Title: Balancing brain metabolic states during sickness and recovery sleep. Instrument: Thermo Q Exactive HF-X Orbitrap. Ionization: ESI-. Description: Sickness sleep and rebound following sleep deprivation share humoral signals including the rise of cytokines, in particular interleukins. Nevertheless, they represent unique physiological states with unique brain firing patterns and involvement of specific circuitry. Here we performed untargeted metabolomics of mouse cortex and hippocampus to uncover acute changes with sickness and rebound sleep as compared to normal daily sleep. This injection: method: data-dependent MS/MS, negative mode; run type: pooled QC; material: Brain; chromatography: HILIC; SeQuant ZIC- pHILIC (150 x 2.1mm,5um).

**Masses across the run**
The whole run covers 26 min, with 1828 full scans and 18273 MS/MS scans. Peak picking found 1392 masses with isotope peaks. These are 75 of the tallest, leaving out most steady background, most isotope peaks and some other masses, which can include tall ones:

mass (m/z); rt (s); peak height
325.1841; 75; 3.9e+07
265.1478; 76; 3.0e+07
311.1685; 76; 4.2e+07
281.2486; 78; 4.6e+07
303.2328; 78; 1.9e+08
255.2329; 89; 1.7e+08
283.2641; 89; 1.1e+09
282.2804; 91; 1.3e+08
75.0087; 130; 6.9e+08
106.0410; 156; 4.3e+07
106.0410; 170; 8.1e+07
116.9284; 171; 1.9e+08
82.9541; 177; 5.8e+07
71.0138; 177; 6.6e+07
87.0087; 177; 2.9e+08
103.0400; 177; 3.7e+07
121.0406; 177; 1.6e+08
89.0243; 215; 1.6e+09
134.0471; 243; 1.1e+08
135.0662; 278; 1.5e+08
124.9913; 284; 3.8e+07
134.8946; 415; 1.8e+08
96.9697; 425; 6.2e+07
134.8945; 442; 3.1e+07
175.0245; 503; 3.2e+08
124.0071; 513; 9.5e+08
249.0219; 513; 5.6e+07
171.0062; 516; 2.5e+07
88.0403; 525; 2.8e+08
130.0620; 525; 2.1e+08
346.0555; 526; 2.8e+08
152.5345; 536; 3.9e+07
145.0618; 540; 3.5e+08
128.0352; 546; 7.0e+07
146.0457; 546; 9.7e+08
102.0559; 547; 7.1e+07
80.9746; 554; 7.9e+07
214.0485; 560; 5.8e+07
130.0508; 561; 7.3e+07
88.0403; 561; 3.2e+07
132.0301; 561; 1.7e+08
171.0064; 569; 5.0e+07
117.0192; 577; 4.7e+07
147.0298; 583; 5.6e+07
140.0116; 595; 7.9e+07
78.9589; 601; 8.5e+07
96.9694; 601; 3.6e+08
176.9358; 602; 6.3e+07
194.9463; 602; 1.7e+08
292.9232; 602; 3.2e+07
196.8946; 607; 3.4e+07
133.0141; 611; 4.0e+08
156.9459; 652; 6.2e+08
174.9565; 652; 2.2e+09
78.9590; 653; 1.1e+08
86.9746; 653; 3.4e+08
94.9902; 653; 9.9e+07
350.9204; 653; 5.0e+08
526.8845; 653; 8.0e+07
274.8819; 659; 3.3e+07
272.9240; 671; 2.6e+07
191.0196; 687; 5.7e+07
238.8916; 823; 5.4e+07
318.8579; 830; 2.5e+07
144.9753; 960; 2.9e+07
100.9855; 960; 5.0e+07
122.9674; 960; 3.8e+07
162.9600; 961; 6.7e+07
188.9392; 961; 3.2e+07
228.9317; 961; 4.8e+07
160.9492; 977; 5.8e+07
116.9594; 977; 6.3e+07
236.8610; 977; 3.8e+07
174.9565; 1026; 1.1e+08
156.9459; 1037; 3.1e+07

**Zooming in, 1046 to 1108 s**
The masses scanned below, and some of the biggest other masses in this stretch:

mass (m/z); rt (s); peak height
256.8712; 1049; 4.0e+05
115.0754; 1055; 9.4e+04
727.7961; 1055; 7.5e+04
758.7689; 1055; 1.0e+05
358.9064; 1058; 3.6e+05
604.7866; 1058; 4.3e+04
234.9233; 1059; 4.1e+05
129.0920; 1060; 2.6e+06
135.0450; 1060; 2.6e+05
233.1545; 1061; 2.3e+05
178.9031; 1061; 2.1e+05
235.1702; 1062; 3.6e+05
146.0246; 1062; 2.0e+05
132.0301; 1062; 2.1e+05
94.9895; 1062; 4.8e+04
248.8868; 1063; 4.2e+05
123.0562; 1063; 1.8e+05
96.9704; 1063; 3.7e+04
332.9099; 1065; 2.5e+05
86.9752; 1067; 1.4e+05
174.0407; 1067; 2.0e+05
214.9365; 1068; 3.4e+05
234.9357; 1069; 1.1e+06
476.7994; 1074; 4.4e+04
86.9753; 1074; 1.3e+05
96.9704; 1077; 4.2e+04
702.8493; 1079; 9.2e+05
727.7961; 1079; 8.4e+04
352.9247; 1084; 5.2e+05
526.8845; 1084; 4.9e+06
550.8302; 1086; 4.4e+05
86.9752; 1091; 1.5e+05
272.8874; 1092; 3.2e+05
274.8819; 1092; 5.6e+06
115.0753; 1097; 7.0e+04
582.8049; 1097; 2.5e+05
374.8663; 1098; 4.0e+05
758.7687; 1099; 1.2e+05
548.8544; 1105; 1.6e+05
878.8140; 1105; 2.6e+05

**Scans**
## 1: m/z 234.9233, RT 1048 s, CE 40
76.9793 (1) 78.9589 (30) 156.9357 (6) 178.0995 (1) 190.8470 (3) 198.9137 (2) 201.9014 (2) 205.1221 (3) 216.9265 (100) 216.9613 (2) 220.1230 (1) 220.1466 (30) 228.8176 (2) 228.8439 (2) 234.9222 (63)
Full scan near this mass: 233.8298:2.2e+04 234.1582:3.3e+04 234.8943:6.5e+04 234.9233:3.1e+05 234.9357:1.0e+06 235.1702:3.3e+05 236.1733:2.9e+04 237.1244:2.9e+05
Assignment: Likely inorganic or metal-containing ion. Estimated probability 0.80. The spectrum may be mixed.

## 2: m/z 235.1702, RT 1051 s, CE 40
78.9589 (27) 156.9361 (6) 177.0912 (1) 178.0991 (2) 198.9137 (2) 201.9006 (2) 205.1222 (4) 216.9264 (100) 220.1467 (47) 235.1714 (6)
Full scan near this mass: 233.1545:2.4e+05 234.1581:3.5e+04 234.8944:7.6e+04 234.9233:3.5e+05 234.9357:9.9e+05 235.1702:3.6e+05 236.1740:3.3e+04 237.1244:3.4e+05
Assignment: Likely formula C15H24O2 ([M-H]-, ion C15H23O2-). Some main peaks are unassigned, so the spectrum may be mixed. The spectrum may be mixed.

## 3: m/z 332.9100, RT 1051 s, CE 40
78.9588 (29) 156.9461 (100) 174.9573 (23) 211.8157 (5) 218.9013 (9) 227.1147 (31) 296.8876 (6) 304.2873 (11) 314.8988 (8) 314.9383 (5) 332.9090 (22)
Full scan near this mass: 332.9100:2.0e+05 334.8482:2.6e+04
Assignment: Likely inorganic or metal-containing ion. Estimated probability 0.80.

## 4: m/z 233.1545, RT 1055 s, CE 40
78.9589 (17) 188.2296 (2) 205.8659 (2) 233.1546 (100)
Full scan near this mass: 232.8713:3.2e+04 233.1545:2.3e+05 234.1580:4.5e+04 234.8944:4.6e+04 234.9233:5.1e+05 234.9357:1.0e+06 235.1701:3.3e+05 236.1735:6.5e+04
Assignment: Best ion formula, uncertain: C15H21O2-.

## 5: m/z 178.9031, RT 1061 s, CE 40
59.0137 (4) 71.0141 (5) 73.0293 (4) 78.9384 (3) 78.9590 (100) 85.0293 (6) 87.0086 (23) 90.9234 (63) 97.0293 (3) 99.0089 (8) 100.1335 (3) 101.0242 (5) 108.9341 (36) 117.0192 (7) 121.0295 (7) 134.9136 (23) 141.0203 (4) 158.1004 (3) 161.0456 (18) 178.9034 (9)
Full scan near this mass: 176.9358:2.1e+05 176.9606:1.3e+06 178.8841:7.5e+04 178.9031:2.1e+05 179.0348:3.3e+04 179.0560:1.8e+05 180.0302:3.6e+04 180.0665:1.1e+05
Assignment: No formula scored well. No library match. The spectrum may be mixed.

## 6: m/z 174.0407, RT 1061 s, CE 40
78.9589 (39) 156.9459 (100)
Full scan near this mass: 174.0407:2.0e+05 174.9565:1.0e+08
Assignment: Best ion formula, uncertain: C6H8NO5-. Some main peaks are unassigned, so the spectrum may be mixed.

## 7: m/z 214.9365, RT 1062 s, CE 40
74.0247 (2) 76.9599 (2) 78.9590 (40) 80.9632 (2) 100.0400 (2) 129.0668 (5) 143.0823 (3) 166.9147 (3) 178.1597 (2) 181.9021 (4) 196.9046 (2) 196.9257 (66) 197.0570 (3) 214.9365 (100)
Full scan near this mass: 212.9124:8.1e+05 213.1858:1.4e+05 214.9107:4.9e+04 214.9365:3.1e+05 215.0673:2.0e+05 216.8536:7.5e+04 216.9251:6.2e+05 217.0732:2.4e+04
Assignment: Likely inorganic or metal-containing ion. Estimated probability 0.80.

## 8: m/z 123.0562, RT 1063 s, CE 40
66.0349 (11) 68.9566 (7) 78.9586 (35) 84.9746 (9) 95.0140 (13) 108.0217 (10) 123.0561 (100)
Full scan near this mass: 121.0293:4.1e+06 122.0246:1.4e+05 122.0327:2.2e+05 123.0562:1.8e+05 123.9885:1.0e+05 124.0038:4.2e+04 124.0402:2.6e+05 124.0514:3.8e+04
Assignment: No formula scored well. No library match.

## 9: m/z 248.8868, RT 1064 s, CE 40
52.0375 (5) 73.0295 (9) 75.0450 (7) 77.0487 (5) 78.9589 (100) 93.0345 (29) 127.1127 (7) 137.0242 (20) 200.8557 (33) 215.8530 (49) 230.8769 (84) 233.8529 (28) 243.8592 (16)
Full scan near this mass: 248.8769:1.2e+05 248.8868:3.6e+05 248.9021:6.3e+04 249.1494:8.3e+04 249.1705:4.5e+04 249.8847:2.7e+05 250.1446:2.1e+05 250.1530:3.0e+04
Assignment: Likely inorganic or metal-containing ion. Estimated probability 0.80.

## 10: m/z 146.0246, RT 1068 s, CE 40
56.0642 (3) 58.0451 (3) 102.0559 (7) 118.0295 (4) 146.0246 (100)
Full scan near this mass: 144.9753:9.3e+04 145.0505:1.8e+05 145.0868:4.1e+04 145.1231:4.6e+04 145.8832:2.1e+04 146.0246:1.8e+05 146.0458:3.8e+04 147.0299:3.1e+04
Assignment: Likely formula C8H5NO2 ([M-H]-, ion C8H4NO2-).

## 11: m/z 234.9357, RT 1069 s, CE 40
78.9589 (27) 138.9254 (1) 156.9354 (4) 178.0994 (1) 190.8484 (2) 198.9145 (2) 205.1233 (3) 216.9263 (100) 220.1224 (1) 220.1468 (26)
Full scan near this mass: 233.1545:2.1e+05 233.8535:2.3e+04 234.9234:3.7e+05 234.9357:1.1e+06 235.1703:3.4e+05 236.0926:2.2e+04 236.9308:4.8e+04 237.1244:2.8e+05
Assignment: Likely inorganic or metal-containing ion. Estimated probability 0.80.

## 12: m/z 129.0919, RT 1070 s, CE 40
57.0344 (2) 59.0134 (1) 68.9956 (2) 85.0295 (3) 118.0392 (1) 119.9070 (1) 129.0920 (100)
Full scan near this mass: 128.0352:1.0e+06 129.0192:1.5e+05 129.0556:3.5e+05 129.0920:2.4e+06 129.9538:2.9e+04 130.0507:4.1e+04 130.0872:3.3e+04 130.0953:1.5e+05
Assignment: Likely formula C7H14O2 ([M-H]-, ion C7H13O2-). Estimated probability 0.93. Likely class: Fatty Acyls.
Annotated peaks: 57.0344: C3H5O- (C4H8O lost); 59.0134: C2H3O2- (C5H10 lost); 85.0295: C4H5O2- (C3H8 lost); 129.0920: C7H13O2- (precursor)
Possible structures for C7H14O2 [M-H]- (probability): 3,4-dimethyl valeric acid, CC(C)C(C)CC(=O)O, p=6%; 2,2-Dimethylpentanoic acid, CCCC(C)(C)C(=O)O, p=6%; CCCC(C)CC(=O)O, p=4%; not listed, p=84%

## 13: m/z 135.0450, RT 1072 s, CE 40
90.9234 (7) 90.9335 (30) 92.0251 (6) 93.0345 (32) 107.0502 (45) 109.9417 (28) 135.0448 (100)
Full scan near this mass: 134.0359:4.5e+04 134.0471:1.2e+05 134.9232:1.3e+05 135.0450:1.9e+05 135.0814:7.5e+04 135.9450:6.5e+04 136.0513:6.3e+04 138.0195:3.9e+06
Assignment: Likely formula C8H8O2 ([M-H]-, ion C8H7O2-). Estimated probability 1.00. Likely class: Benzene and substituted derivatives.
Annotated peaks: 93.0345: C6H5O- (C2H2O lost); 107.0502: C7H7O- (CO lost); 135.0448: C8H7O2- (precursor)
Possible structures for C8H8O2 [M-H]- (probability): Phenylacetic acid, O=C(O)Cc1ccccc1, p=13%; 2-Hydroxyacetophenone, O=C(CO)c1ccccc1, p=13%; 2'-Hydroxyacetophenone, CC(=O)c1ccccc1O, p=6%; 3-Hydroxyacetophenone, CC(=O)c1cccc(O)c1, p=4%; Methyl benzoate, COC(=O)c1ccccc1, p=3%; not listed, p=61%

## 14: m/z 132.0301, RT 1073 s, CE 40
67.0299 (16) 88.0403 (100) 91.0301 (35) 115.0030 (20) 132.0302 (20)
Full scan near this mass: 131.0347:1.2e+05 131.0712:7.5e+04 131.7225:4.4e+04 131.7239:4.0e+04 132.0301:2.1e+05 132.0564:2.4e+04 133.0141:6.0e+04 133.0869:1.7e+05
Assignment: Composition C4H6NO4-; not identified further. Estimated probability 1.00.
Annotated peaks: 88.0403: C3H6NO2- (CO2 lost); 115.0030: C4H3O4- (NH3 lost); 132.0302: C4H6NO4- (precursor)

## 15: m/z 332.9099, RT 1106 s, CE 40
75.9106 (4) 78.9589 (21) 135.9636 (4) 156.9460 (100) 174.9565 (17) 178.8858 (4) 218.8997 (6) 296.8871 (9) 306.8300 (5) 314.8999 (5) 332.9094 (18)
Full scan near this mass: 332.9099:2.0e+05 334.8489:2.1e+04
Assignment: Likely inorganic or metal-containing ion. Estimated probability 0.80.

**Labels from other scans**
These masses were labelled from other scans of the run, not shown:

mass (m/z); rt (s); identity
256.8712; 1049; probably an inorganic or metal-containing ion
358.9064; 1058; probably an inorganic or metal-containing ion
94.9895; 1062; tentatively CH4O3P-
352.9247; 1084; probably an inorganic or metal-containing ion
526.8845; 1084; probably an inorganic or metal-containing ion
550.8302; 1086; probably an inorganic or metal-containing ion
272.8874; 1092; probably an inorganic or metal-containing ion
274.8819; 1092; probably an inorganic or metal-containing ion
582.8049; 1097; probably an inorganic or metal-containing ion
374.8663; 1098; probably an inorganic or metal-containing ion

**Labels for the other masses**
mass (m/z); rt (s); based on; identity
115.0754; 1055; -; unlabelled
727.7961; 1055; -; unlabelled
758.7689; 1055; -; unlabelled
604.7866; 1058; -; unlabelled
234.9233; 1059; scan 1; probably an inorganic or metal-containing ion
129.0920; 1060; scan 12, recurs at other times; probably C7H14O2 [M-H]- (perhaps background, or a peak's tail)
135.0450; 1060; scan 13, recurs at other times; probably C8H8O2 [M-H]- (perhaps background, or a peak's tail)
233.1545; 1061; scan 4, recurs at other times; tentatively C15H21O2- (perhaps background, or a peak's tail)
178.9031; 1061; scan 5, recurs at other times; unlabelled (perhaps background, or a peak's tail)
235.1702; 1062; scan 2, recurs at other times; probably C15H24O2 [M-H]- (the spectrum may be mixed) (perhaps background, or a peak's tail)
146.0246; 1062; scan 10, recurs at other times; probably C8H5NO2 [M-H]- (perhaps background, or a peak's tail)
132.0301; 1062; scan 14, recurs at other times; C4H6NO4- (perhaps background, or a peak's tail)
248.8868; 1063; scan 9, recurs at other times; probably an inorganic or metal-containing ion (perhaps background, or a peak's tail)
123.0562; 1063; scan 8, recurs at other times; unlabelled (perhaps background, or a peak's tail)
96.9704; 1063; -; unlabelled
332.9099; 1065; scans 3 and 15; probably an inorganic or metal-containing ion
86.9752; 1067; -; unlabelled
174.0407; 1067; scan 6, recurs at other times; tentatively C6H8NO5- (the spectrum may be mixed) (perhaps background, or a peak's tail)
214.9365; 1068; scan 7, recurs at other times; probably an inorganic or metal-containing ion (perhaps background, or a peak's tail)
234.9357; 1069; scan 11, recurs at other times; probably an inorganic or metal-containing ion (perhaps background, or a peak's tail)
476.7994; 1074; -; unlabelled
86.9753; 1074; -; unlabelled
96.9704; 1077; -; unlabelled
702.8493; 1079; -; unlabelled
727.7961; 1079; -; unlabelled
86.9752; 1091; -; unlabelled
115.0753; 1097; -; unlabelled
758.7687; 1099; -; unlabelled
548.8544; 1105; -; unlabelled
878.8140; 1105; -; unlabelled